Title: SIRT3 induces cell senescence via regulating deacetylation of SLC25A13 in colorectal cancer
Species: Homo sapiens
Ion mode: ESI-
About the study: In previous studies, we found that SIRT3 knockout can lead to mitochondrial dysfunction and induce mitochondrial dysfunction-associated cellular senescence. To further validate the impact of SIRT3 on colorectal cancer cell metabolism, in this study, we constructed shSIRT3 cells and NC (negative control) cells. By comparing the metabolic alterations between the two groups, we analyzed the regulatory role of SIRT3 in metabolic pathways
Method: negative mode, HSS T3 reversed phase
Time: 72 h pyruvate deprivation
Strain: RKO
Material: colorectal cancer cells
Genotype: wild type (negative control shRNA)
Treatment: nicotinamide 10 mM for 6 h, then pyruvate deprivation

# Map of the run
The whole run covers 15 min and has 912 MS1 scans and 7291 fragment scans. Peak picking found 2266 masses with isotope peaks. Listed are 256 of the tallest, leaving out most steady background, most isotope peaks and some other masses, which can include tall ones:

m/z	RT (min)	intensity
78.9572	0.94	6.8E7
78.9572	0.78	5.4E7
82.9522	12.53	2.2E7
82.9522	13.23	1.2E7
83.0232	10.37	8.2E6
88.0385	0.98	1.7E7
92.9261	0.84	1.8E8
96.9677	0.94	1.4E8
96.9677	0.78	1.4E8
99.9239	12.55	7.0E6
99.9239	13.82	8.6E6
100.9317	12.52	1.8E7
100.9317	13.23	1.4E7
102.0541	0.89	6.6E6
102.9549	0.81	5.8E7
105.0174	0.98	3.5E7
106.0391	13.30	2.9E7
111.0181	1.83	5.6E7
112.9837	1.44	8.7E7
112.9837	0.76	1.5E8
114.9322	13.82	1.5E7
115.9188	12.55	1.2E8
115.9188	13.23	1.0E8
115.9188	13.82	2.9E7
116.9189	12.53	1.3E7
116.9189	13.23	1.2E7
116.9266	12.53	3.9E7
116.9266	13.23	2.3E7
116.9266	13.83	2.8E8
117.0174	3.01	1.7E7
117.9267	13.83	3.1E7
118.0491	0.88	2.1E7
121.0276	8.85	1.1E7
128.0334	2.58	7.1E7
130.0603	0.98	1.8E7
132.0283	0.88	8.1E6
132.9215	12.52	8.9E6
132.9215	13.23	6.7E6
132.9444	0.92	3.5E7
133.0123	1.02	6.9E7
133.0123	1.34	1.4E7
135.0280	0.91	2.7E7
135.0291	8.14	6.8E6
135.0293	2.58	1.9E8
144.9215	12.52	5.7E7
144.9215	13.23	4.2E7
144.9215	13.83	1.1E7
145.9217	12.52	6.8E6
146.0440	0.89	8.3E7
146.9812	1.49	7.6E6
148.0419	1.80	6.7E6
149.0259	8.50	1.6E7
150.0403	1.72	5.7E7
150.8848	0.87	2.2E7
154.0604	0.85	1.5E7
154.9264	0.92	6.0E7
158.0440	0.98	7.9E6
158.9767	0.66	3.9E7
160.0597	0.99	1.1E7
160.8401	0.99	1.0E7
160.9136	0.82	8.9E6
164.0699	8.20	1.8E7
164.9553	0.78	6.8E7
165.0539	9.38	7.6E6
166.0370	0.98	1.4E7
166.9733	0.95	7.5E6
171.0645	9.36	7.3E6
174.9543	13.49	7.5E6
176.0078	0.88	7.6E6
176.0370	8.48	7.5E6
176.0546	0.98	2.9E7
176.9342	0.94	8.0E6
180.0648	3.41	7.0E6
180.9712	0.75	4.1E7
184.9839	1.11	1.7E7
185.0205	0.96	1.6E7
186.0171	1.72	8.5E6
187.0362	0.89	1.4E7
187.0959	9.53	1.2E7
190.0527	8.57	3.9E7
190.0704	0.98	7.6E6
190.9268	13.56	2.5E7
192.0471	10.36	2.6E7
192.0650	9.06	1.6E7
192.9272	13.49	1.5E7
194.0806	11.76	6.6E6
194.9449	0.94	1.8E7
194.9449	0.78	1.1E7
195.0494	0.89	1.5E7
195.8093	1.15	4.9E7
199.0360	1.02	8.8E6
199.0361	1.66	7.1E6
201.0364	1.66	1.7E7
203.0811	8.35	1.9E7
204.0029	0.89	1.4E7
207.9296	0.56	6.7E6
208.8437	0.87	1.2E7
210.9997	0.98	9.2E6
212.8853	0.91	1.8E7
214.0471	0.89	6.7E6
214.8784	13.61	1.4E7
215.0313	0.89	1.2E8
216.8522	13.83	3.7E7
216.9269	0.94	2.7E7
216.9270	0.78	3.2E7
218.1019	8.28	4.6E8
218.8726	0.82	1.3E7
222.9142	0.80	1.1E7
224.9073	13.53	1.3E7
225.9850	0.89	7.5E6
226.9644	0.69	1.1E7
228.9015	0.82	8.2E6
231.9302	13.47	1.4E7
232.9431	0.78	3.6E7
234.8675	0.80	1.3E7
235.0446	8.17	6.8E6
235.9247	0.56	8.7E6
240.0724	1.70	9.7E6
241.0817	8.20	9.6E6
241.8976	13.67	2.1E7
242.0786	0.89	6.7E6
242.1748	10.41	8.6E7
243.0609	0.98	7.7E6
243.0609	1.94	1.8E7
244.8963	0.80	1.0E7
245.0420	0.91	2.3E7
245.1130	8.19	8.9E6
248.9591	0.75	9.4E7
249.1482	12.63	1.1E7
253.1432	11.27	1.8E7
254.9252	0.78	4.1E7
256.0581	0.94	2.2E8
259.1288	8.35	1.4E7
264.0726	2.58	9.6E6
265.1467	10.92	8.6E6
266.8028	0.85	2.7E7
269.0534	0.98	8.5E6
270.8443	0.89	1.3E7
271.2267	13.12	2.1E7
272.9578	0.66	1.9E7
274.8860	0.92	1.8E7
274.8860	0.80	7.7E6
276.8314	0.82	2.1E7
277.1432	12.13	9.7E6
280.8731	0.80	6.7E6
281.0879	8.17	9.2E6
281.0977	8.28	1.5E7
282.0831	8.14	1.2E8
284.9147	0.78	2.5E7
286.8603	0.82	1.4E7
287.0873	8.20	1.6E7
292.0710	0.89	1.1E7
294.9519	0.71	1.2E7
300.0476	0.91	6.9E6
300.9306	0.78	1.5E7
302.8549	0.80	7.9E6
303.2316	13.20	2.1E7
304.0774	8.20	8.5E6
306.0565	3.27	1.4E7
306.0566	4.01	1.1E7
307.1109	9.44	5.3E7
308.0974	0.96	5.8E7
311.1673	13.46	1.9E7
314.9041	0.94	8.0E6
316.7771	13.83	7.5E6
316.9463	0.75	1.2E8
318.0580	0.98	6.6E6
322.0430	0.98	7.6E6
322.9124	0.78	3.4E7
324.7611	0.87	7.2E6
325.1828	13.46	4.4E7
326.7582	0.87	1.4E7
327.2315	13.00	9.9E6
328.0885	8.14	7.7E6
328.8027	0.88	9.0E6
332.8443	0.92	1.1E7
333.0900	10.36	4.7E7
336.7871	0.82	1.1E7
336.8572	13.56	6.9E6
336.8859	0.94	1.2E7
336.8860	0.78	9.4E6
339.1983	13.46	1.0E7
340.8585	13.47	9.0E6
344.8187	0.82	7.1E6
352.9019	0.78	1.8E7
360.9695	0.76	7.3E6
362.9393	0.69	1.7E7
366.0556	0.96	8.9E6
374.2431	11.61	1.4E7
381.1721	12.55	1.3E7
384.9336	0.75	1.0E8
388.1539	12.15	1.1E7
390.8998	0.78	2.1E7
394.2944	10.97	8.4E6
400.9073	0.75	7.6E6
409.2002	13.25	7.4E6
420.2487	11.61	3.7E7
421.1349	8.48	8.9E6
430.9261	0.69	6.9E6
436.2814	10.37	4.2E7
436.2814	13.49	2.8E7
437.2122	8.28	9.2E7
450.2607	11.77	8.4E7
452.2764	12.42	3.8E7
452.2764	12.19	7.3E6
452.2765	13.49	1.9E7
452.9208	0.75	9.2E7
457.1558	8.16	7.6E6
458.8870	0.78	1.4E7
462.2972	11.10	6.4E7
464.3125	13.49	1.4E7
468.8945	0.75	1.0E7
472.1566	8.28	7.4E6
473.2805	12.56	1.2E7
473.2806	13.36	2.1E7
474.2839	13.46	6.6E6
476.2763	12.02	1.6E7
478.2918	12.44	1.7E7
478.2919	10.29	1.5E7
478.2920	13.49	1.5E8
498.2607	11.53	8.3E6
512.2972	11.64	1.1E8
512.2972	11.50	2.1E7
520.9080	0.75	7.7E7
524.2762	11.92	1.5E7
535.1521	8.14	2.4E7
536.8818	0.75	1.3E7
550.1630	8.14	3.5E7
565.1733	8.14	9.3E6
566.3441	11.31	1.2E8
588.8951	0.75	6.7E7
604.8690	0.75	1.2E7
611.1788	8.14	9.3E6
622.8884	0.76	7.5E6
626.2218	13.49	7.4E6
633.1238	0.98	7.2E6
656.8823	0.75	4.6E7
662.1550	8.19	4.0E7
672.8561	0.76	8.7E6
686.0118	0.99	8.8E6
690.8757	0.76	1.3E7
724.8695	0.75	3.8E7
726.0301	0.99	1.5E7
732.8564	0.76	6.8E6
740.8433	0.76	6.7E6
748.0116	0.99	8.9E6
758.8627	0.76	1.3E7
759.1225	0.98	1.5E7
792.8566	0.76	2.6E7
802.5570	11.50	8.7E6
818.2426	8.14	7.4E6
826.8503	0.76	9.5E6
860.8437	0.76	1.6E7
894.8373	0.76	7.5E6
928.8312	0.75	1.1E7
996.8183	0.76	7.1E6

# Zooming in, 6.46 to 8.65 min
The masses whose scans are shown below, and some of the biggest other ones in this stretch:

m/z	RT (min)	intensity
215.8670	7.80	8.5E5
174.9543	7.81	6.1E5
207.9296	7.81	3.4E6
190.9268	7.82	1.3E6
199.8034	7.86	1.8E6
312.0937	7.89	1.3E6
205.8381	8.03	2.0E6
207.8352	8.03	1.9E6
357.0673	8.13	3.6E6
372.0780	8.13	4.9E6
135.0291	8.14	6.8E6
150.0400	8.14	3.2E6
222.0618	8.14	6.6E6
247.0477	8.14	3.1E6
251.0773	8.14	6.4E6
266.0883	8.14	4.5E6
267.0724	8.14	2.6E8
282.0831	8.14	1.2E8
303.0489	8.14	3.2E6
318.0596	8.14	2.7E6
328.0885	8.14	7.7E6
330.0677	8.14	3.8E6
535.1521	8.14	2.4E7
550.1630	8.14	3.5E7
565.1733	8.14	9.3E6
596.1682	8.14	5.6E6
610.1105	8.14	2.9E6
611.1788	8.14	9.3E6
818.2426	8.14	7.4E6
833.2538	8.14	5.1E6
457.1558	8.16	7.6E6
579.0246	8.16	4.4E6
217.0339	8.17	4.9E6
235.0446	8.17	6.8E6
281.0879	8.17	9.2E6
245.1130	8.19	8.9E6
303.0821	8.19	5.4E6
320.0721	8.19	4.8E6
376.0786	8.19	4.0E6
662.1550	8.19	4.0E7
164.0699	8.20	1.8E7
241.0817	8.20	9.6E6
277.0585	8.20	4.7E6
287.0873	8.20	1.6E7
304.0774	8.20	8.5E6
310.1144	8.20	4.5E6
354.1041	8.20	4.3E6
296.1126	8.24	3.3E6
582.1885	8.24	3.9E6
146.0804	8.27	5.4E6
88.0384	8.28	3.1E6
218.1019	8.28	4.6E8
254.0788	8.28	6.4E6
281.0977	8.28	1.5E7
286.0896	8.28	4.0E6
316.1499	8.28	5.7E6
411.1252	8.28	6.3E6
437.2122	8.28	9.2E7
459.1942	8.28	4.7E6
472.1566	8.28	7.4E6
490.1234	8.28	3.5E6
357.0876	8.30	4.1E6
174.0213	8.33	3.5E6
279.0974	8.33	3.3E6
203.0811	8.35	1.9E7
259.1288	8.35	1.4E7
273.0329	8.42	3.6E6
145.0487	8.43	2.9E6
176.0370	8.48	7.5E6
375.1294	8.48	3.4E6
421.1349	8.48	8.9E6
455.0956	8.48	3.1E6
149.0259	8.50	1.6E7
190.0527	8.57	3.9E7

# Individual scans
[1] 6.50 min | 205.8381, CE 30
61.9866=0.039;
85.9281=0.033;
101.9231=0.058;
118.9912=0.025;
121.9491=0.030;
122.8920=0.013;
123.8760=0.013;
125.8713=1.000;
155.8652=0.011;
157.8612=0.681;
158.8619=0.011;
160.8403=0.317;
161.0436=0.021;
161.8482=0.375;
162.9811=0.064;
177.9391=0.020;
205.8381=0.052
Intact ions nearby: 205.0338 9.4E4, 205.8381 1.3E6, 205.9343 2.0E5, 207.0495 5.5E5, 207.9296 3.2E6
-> Reads as inorganic or metal-containing ion. Confidence 0.80.

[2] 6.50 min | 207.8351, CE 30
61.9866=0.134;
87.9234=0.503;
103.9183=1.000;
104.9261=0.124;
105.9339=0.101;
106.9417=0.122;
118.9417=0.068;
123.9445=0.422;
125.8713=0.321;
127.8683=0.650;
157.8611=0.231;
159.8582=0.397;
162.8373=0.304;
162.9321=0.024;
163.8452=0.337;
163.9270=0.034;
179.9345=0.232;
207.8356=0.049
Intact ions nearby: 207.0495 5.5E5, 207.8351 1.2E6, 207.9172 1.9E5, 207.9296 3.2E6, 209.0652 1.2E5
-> Reads as inorganic or metal-containing ion. Confidence 0.80. The spectrum may be mixed.

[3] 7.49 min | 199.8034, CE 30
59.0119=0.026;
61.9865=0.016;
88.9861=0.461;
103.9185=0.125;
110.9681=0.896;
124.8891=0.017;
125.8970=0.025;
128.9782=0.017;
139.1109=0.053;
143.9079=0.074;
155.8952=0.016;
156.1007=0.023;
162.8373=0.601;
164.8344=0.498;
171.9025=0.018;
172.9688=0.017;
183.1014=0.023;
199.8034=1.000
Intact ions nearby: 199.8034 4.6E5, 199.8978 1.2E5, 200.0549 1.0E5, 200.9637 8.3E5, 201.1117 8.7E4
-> Reads as inorganic or metal-containing ion. Confidence 0.80. The spectrum may be mixed.

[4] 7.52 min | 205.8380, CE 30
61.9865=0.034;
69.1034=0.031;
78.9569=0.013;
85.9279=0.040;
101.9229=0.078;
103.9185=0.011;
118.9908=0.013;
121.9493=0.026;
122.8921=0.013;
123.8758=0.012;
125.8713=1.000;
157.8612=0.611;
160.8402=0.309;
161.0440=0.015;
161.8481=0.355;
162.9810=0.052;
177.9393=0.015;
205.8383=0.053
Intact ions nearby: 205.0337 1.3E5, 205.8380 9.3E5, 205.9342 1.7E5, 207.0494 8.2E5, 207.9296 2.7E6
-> Reads as inorganic or metal-containing ion. Confidence 0.80.

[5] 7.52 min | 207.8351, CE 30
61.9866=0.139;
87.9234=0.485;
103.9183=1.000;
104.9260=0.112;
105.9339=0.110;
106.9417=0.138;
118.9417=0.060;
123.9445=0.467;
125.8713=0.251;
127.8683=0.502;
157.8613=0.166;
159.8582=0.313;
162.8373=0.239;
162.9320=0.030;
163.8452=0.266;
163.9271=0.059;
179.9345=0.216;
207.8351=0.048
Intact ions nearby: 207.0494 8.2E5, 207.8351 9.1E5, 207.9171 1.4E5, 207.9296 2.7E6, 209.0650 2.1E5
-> Reads as inorganic or metal-containing ion. Confidence 0.80. The spectrum may be mixed.

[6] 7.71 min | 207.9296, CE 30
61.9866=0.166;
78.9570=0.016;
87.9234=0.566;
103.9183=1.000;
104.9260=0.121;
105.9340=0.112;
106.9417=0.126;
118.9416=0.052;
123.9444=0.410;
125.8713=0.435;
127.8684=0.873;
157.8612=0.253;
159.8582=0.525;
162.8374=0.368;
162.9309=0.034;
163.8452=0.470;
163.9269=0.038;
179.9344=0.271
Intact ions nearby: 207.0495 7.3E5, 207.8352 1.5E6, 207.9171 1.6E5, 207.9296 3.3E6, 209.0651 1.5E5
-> Reads as inorganic or metal-containing ion. Confidence 0.80.

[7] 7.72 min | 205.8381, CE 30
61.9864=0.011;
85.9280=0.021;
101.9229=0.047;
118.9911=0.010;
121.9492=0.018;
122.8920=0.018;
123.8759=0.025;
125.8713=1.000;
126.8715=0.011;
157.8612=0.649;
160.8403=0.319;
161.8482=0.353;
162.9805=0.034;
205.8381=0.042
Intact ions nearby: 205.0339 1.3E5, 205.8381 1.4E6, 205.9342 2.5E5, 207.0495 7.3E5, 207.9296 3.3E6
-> Reads as inorganic or metal-containing ion. Confidence 0.80.

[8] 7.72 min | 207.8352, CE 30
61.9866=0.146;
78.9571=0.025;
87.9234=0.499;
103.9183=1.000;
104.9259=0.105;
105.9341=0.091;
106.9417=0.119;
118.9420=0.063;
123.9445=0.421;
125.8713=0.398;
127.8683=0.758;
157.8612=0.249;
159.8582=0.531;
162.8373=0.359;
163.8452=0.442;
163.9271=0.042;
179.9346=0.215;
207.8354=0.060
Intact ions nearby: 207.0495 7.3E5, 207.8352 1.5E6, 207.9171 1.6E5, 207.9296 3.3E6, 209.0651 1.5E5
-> Reads as inorganic or metal-containing ion. Confidence 0.80. The spectrum may be mixed.

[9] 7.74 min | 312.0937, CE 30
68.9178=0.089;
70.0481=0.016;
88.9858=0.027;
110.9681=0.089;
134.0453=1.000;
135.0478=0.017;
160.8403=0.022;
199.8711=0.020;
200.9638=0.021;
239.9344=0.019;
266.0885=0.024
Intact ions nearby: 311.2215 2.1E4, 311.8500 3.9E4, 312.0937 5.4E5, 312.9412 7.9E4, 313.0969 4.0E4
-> Not annotated.

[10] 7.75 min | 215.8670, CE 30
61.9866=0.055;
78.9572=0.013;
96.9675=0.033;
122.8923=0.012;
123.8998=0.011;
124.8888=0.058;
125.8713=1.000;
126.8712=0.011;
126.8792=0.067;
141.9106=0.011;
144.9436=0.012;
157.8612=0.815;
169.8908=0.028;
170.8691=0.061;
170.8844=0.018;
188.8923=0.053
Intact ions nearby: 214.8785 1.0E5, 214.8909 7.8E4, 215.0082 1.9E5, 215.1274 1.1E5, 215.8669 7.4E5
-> Reads as inorganic or metal-containing ion. Confidence 0.80.

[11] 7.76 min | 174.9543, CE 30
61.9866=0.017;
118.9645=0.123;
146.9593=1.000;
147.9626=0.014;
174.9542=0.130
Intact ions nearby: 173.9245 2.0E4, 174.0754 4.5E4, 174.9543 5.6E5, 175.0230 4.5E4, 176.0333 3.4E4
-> Reads as calcium adduct ion (CaC3H3O6-). Confidence 0.89.

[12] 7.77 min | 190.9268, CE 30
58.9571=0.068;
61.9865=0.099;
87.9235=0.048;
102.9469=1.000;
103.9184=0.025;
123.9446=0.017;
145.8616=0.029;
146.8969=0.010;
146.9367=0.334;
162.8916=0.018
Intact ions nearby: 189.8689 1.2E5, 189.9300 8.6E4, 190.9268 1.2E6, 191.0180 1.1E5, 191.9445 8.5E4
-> Reads as inorganic or metal-containing ion. Confidence 0.80.

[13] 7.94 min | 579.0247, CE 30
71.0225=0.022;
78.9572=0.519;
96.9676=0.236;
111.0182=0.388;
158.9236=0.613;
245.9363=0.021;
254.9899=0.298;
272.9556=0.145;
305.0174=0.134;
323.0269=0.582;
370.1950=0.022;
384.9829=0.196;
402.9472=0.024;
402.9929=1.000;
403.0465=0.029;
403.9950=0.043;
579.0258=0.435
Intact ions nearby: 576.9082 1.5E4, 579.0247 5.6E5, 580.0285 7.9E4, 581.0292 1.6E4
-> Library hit: Uridine 5'-diphosphoglucuronic acid; C15H22N2O18P2; [M-H]-; O=C(O)C1OC(OP(=O)(O)OP(=O)(O)OCC2OC(n3ccc(=O)[nH]c3=O)C(O)C2O)C(O)C(O)C1O. A positional isomer or stereoisomer could give the same spectrum. Compound class: Nucleosides, nucleotides, and analogues / Pyrimidine nucleotides.
Fragment ions: 111.0182 C4H3N2O2-; 254.9899 C6H8O9P-; 305.0174 C7H15O9P2-; 402.9929 C9H13N2O12P2- (C6H8O6 lost); 579.0258 C15H21N2O18P2- precursor

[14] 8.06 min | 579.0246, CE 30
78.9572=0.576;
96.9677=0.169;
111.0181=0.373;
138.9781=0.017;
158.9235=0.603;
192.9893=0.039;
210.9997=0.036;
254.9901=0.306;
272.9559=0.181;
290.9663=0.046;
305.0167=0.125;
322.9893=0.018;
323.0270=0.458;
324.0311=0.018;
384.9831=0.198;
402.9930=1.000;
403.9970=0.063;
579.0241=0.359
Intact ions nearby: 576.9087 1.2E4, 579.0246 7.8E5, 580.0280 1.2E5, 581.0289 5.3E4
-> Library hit: Uridine 5'-diphosphoglucuronic acid; C15H22N2O18P2; [M-H]-; O=C(O)C1OC(OP(=O)(O)OP(=O)(O)OCC2OC(n3ccc(=O)[nH]c3=O)C(O)C2O)C(O)C(O)C1O. A positional isomer or stereoisomer could give the same spectrum. Class: Nucleosides, nucleotides, and analogues / Pyrimidine nucleotides.
Fragment ions: 138.9781 C2H4O5P-; 192.9893 C5H6O6P-; 210.9997 C5H8O7P-; 254.9901 C6H8O9P-; 290.9663 C5H9O10P2-; 402.9930 C9H13N2O12P2- (C6H8O6 lost); 579.0241 C15H21N2O18P2- precursor

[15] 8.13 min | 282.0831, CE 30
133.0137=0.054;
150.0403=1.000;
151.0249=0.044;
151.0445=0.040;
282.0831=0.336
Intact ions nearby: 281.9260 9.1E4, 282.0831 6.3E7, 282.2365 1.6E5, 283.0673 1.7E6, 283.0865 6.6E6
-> [M-H]- of C10H13N5O5; probably Guanosine, Nc1nc2c(ncn2C2OC(CO)C(O)C2O)c(=O)[nH]1 or a near isomer. Confidence 0.82. Class: Purine nucleosides.
Fragment ions: 151.0249 C5H3N4O2- (C5H9NO3 lost); 282.0831 C10H12N5O5- precursor
Structure candidates for C10H13N5O5 [M-H]-, most likely first: Guanosine, Nc1nc2c(ncn2C2OC(CO)C(O)C2O)c(=O)[nH]1 0.33; Crotonoside, Nc1nc(O)nc2c1ncn2C1OC(CO)C(O)C1O 0.06; not listed 0.61

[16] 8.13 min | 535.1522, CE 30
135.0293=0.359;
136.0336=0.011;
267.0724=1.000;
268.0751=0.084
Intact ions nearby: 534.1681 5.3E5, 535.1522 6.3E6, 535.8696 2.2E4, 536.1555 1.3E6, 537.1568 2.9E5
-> The ion is C20H23N8O10-. Confidence 0.99.

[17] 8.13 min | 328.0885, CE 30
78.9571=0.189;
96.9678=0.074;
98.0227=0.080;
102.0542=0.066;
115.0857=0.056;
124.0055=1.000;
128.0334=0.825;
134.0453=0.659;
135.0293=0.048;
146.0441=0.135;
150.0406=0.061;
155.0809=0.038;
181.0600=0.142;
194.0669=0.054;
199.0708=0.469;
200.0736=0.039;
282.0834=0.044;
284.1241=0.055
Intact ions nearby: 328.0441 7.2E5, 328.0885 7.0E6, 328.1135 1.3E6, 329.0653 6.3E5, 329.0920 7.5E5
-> Appears at about the same time as scan 15, and together they fit one molecule, C10H13N5O5, as [M-H]- there and [M+HCOO]- here. That would make the ion C11H14N5O7-.
Fragment ions: 146.0441 C5H8NO4- (C6H6N4O3 lost); 181.0600 C8H9N2O3- (C3H5N3O4 lost); 194.0669 C7H8N5O2- (C4H6O5 lost); 199.0708 C8H11N2O4- (C3H3N3O3 lost)

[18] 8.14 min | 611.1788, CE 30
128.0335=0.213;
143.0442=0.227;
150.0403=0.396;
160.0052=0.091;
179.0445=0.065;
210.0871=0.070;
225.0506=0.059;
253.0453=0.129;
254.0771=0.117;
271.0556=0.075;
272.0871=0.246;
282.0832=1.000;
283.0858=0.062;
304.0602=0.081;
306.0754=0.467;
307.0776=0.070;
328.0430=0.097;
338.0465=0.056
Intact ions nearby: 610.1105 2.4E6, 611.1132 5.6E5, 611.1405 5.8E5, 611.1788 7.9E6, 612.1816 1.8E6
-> The ion is C21H27N10O12-. Another ion of the same compound would help confirm this. Confidence 0.96.
Fragment ions: 128.0335 C5H6NO3-; 143.0442 C5H7N2O3-; 179.0445 C8H7N2O3-; 210.0871 C9H12N3O3-; 272.0871 C10H14N3O6-; 338.0465 C10H8N7O7-

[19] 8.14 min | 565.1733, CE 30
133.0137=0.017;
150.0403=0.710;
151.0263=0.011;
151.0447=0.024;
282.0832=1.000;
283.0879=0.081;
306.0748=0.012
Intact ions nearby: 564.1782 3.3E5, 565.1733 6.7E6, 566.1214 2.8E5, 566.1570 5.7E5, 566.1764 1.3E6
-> Elutes with scan 15, and together they fit one molecule, C10H13N5O5, as [M-H]- there and [2M-H]- here. The ion is then C20H25N10O10-.

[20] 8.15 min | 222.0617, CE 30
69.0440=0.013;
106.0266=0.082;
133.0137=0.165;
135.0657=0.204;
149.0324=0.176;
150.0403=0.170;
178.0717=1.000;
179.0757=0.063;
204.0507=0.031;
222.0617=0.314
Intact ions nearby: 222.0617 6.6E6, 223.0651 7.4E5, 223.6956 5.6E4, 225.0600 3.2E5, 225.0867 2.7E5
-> Ion C8H8N5O3-, likely [M-H]- of C8H9N5O3; structure open. Confidence 0.98.
Fragment ions: 135.0657 C6H7N4- (C2HNO3 lost); 149.0324 C5H3N5O-•; 150.0403 C5H4N5O- (C3H4O2 lost); 178.0717 C7H8N5O- (CO2 lost); 222.0617 C8H8N5O3- precursor
Structure candidates for C8H9N5O3 [M-H]-, most likely first: 2-[(6-oxo-1,7-dihydropurin-2-yl)amino]propanoic acid, CC(Nc1nc2nc[nH]c2c(=O)[nH]1)C(=O)O 0.40; CC(Nc1nc(O)nc2[nH]cnc12)C(=O)O (in silico) 0.03; not listed 0.57

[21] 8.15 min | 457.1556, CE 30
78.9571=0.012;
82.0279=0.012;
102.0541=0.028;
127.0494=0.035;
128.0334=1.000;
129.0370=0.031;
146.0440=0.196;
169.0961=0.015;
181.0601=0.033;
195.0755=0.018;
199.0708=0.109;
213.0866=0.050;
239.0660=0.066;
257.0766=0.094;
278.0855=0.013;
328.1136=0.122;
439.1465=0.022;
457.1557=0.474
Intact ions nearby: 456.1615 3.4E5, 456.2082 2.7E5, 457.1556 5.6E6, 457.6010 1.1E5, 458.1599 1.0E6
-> Ion C18H25N4O10-, likely [M-H]- of C18H26N4O10; structure open. Confidence 0.97.
Fragment ions: 146.0440 C5H8NO4-; 199.0708 C8H11N2O4-; 213.0866 C9H13N2O4-; 239.0660 C10H11N2O5-; 257.0766 C10H13N2O6-; 457.1557 C18H25N4O10- precursor
Structure candidates for C18H26N4O10 [M-H]-, most likely first: CC(NC(=O)C1CCC(=O)N1)C(=O)NC(CCC(=O)O)C(=O)NC(CCC(=O)O)C(=O)O (in silico) 0.20; not listed 0.80

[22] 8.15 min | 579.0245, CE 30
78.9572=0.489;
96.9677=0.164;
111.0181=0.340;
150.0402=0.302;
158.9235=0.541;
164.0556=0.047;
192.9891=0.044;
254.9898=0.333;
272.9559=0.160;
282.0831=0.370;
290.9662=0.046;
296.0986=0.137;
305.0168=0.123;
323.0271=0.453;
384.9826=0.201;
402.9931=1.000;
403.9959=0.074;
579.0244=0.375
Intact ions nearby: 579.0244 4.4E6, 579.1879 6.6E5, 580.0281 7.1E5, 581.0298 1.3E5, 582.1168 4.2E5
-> Level 2: Uridine 5'-diphosphoglucuronic acid | C15H22N2O18P2 | [M-H]- | O=C(O)C1OC(OP(=O)(O)OP(=O)(O)OCC2OC(n3ccc(=O)[nH]c3=O)C(O)C2O)C(O)C(O)C1O Stereochemistry is not determined. Compound class: Nucleosides, nucleotides, and analogues > Pyrimidine nucleotides.
Fragment ions: 192.9891 C5H6O6P-; 254.9898 C6H8O9P-; 290.9662 C5H9O10P2-; 305.0168 C7H15O9P2-; 402.9931 C9H13N2O12P2- (C6H8O6 lost); 579.0244 C15H21N2O18P2- precursor

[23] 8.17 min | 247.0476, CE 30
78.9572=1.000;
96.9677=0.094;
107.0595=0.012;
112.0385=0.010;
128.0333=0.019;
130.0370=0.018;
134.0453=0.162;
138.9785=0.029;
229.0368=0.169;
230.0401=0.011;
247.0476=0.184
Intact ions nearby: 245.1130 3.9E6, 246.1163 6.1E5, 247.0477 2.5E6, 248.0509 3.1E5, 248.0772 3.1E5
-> Ion C8H12N2O5P-, likely [M-H]- of C8H13N2O5P; structure open. Much of the strong signal is not assigned to this ion.

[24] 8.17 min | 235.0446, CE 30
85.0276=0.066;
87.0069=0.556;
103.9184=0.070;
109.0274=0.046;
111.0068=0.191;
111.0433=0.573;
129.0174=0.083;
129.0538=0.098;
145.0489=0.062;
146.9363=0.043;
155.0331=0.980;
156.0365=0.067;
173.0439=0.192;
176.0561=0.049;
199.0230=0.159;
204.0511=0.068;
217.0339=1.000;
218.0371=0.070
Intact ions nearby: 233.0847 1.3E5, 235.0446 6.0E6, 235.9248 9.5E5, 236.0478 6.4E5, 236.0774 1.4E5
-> Ion C8H11O8-, likely [M-H]- of C8H12O8; structure open. Confidence 0.97.
Fragment ions: 129.0174 C5H5O4- (C3H6O4 lost); 129.0538 C6H9O3- (C2H2O5 lost); 145.0489 C6H9O4- (C2H2O4 lost); 155.0331 C7H7O4- (CH4O4 lost); 173.0439 C7H9O5- (CH2O3 lost); 199.0230 C8H7O6- (2 H2O lost); 217.0339 C8H9O7- (H2O lost)
Structure candidates for C8H12O8 [M-H]-, most likely first: CC(O)(CC(O)(CC(=O)O)C(=O)O)C(=O)O (in silico) 0.17; not listed 0.83

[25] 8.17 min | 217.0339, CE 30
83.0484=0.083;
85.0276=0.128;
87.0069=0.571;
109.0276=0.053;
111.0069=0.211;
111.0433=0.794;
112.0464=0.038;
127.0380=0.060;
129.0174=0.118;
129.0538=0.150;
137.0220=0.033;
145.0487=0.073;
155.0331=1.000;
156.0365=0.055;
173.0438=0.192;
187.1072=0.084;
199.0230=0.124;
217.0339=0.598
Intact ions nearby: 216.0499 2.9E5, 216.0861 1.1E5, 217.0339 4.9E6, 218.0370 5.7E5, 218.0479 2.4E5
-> Elutes with scan 24, and together they fit one molecule, C8H12O8, as [M-H]- there and [M-H-H2O]- here. The ion is then C8H9O7-.

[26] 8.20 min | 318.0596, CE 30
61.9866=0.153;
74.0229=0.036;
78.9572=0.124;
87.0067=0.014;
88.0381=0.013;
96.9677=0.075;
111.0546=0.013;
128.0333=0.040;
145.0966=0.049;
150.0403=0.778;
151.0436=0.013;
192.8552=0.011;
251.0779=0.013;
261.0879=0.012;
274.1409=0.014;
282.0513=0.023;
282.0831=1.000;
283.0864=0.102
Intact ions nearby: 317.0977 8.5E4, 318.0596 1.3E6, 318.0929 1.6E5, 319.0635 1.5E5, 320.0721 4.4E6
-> Comes out with scan 15, and together they fit one molecule, C10H13N5O5, as [M-H]- there and [M+Cl]- here. The ion is then C10H13ClN5O5-.
Fragment ions: 282.0831 C10H12N5O5- (HCl lost)

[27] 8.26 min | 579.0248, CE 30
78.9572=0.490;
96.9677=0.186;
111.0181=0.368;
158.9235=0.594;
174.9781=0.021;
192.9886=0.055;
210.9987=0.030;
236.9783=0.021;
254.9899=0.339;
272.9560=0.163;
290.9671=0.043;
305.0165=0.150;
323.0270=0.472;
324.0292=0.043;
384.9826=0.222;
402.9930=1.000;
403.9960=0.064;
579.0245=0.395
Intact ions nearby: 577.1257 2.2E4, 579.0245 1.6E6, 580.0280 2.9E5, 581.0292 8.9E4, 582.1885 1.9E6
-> Uridine 5'-diphosphoglucuronic acid, C15H22N2O18P2, [M-H]-, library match (level 2). SMILES O=C(O)C1OC(OP(=O)(O)OP(=O)(O)OCC2OC(n3ccc(=O)[nH]c3=O)C(O)C2O)C(O)C(O)C1O Stereochemistry is not determined. Belongs to Nucleosides, nucleotides, and analogues / Pyrimidine nucleotides.
Fragment ions: 174.9781 C5H4O5P-; 192.9886 C5H6O6P-; 236.9783 C6H6O8P-; 254.9899 C6H8O9P-; 402.9930 C9H13N2O12P2- (C6H8O6 lost); 579.0245 C15H21N2O18P2- precursor

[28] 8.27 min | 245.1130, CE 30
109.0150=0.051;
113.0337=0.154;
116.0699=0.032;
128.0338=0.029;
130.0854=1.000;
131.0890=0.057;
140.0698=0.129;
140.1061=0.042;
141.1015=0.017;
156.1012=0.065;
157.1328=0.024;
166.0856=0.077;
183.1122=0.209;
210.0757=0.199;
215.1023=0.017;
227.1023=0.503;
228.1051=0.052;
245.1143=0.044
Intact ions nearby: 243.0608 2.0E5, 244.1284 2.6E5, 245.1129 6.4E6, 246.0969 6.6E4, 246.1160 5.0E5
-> Ion C10H17N2O5-, likely [M-H]- of C10H18N2O5; structure open. Confidence 1.00. Class: Carboxylic acids and derivatives.
Fragment ions: 130.0854 C6H12NO2- (C4H5NO3 lost); 140.0698 C7H10NO2- (C3H7NO3 lost); 140.1061 C8H14NO- (C2H3NO4 lost); 156.1012 C8H14NO2- (C2H3NO3 lost); 166.0856 C9H12NO2- (CH5NO3 lost); 183.1122 C9H15N2O2- (CH2O3 lost); 210.0757 C10H12NO4- (H2O + NH3 lost); 227.1023 C10H15N2O4- (H2O lost); 245.1143 C10H17N2O5- precursor
Structure candidates for C10H18N2O5 [M-H]-, most likely first: aspartylleucine, CC(C)CC(NC(=O)C(N)CC(=O)O)C(=O)O 0.16; Asp-Ile, CCC(C)C(NC(=O)C(N)CC(=O)O)C(=O)O 0.14; not listed 0.70

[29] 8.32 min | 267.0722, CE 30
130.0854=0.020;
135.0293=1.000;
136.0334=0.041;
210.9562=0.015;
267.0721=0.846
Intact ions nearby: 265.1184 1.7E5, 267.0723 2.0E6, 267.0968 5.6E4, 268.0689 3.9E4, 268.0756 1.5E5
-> The ion is C10H11N4O5-. Confidence 0.99.

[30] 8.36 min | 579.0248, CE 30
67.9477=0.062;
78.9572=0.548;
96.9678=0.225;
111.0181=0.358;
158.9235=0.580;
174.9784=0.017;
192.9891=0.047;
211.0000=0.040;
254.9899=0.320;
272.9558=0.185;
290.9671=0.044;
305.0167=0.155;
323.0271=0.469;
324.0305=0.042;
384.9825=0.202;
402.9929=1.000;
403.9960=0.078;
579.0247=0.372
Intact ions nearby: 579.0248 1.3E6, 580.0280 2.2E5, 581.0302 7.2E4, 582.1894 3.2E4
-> Putatively Uridine 5'-diphosphoglucuronic acid (C15H22N2O18P2, [M-H]-): O=C(O)C1OC(OP(=O)(O)OP(=O)(O)OCC2OC(n3ccc(=O)[nH]c3=O)C(O)C2O)C(O)C(O)C1O Stereochemistry is not determined. Class: Nucleosides, nucleotides, and analogues > Pyrimidine nucleotides.
Fragment ions: 174.9784 C5H4O5P-; 192.9891 C5H6O6P-; 211.0000 C5H8O7P-; 254.9899 C6H8O9P-; 402.9929 C9H13N2O12P2- (C6H8O6 lost); 579.0247 C15H21N2O18P2- precursor

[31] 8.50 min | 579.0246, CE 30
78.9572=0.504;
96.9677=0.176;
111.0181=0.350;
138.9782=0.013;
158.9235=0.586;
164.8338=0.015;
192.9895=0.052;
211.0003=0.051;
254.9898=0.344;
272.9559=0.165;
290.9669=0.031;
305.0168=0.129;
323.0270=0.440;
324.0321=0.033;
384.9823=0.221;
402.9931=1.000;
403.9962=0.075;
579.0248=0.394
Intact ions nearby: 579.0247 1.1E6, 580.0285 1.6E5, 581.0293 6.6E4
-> Putatively Uridine 5'-diphosphoglucuronic acid (C15H22N2O18P2, [M-H]-): O=C(O)C1OC(OP(=O)(O)OP(=O)(O)OCC2OC(n3ccc(=O)[nH]c3=O)C(O)C2O)C(O)C(O)C1O Isomers are not excluded. Class: Pyrimidine nucleotides.
Fragment ions: 138.9782 C2H4O5P-; 192.9895 C5H6O6P-; 211.0003 C5H8O7P-; 254.9898 C6H8O9P-; 305.0168 C7H15O9P2-; 402.9931 C9H13N2O12P2- (C6H8O6 lost); 579.0248 C15H21N2O18P2- precursor

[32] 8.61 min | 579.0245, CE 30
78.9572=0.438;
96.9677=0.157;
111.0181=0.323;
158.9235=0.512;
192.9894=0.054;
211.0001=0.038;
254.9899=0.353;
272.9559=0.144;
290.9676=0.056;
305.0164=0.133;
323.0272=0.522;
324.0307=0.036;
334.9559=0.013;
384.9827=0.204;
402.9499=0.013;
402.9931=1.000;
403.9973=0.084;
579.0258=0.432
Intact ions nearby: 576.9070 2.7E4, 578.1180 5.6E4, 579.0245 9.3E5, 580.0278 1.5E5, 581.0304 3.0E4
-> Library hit: Uridine 5'-diphosphoglucuronic acid; C15H22N2O18P2; [M-H]-; O=C(O)C1OC(OP(=O)(O)OP(=O)(O)OCC2OC(n3ccc(=O)[nH]c3=O)C(O)C2O)C(O)C(O)C1O. Stereochemistry is not determined. (Pyrimidine nucleotides).
Fragment ions: 192.9894 C5H6O6P-; 211.0001 C5H8O7P-; 254.9899 C6H8O9P-; 402.9931 C9H13N2O12P2- (C6H8O6 lost); 579.0258 C15H21N2O18P2- precursor

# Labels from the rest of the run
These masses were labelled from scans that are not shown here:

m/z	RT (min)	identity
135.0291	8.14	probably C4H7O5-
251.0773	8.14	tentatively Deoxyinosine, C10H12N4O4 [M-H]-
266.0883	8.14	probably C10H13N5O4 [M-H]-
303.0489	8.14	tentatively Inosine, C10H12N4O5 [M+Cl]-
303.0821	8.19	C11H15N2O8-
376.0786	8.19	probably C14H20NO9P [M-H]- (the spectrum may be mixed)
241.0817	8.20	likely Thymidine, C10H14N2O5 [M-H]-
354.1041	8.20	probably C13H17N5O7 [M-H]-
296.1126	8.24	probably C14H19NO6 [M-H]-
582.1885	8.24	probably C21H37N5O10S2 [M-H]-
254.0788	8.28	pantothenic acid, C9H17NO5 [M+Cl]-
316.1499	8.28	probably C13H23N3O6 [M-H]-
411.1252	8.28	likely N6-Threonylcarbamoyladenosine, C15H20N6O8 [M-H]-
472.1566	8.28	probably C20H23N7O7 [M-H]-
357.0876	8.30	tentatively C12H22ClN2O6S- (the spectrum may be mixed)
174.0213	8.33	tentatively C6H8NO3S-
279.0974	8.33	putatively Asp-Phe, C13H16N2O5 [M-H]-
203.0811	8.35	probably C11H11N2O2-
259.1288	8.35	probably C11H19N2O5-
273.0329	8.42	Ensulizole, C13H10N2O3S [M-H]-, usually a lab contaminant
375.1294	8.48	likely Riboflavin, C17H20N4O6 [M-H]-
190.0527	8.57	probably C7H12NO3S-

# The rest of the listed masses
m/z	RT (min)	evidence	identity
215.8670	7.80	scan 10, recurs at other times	probably an inorganic or metal-containing ion (perhaps background, or a peak's tail)
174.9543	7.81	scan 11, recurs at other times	probably a calcium adduct ion (perhaps background, or a peak's tail)
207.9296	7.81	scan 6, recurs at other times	probably an inorganic or metal-containing ion (perhaps background, or a peak's tail)
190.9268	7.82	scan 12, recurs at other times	probably an inorganic or metal-containing ion (perhaps background, or a peak's tail)
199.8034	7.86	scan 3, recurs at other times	probably an inorganic or metal-containing ion (perhaps background, or a peak's tail)
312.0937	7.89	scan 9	unlabelled
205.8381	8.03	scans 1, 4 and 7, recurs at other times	probably an inorganic or metal-containing ion (perhaps background, or a peak's tail)
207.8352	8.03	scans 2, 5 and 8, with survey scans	probably an isotope peak of 205.8381
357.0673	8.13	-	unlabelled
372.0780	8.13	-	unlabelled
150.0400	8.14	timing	probably an in-source fragment of the molecule that gives 282.0831 (likely Guanosine or an isomer)
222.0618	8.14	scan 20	probably C8H9N5O3 [M-H]-
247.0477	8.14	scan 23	probably C8H13N2O5P [M-H]- (the spectrum may be mixed)
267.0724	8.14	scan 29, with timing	probably [M-H]- of the molecule that gives 303.0489 (tentatively Inosine)
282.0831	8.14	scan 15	likely Guanosine or an isomer, C10H13N5O5 [M-H]-
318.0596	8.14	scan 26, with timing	probably [M+Cl]- of the molecule that gives 282.0831 (likely Guanosine or an isomer)
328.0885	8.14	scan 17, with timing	probably [M+HCOO]- of the molecule that gives 282.0831 (likely Guanosine or an isomer)
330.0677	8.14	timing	probably [M+NO3]- of the molecule that gives 303.0489 (tentatively Inosine)
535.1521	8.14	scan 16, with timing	probably [2M-H]- of the molecule that gives 303.0489 (tentatively Inosine)
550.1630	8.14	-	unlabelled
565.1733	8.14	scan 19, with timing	probably [2M-H]- of the molecule that gives 282.0831 (likely Guanosine or an isomer)
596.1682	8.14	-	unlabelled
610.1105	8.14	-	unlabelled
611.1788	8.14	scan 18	probably C21H27N10O12-
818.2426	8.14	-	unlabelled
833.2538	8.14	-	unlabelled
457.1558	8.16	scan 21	probably C18H26N4O10 [M-H]-
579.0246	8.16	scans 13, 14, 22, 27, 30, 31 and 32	putatively Uridine 5'-diphosphoglucuronic acid or an isomer, C15H22N2O18P2 [M-H]-
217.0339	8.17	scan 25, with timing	probably [M-H-H2O]- of the molecule that gives 235.0446 (C8H12O8)
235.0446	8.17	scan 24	probably C8H12O8 [M-H]-
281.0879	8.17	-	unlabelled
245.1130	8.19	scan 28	probably C10H18N2O5 [M-H]-
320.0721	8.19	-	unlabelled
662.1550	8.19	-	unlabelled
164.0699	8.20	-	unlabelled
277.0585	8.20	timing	probably [M+Cl]- of the molecule that gives 241.0817 (likely Thymidine)
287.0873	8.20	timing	probably [M+HCOO]- of the molecule that gives 241.0817 (likely Thymidine)
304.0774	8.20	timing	probably [M+NO3]- of the molecule that gives 241.0817 (likely Thymidine)
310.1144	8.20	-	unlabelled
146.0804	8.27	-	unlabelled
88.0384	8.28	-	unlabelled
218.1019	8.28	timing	probably [M-H]- of the molecule that gives 254.0788 (pantothenic acid)
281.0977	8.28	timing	probably [M+NO3]- of the molecule that gives 254.0788 (pantothenic acid)
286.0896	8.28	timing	probably [M-H+HCOONa]- of the molecule that gives 254.0788 (pantothenic acid)
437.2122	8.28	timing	probably [2M-H]- of the molecule that gives 254.0788 (pantothenic acid)
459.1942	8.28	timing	probably [2M+Na-2H]- of the molecule that gives 254.0788 (pantothenic acid)
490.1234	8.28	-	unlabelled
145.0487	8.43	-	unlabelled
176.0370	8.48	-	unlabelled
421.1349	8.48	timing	probably [M+HCOO]- of the molecule that gives 375.1294 (likely Riboflavin)
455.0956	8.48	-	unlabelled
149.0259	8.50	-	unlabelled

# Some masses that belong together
- At 8.14 min, 5 masses probably come from one molecule, likely Guanosine or an isomer (C10H13N5O5): 282.0831 [M-H]-, 328.0885 [M+HCOO]-, 318.0596 [M+Cl]-, 565.1733 [2M-H]- and 150.0400 fragment.
- At 8.14 min, 4 masses probably come from one molecule, tentatively Inosine (C10H12N4O5): 303.0489 [M+Cl]-, 267.0724 [M-H]-, 330.0677 [M+NO3]- and 535.1521 [2M-H]-.
- At 8.17 min, 2 masses probably come from one molecule, C8H12O8: 235.0446 [M-H]- and 217.0339 [M-H-H2O]-.
- At 8.20 min, 4 masses probably come from one molecule, likely Thymidine (C10H14N2O5): 241.0817 [M-H]-, 287.0873 [M+HCOO]-, 277.0585 [M+Cl]- and 304.0774 [M+NO3]-.
- At 8.28 min, 6 masses probably come from one molecule, pantothenic acid (C9H17NO5): 254.0788 [M+Cl]-, 218.1019 [M-H]-, 281.0977 [M+NO3]-, 286.0896 [M-H+HCOONa]-, 437.2122 [2M-H]- and 459.1942 [2M+Na-2H]-.
- At 8.48 min, 2 masses probably come from one molecule, likely Riboflavin (C17H20N4O6): 375.1294 [M-H]- and 421.1349 [M+HCOO]-.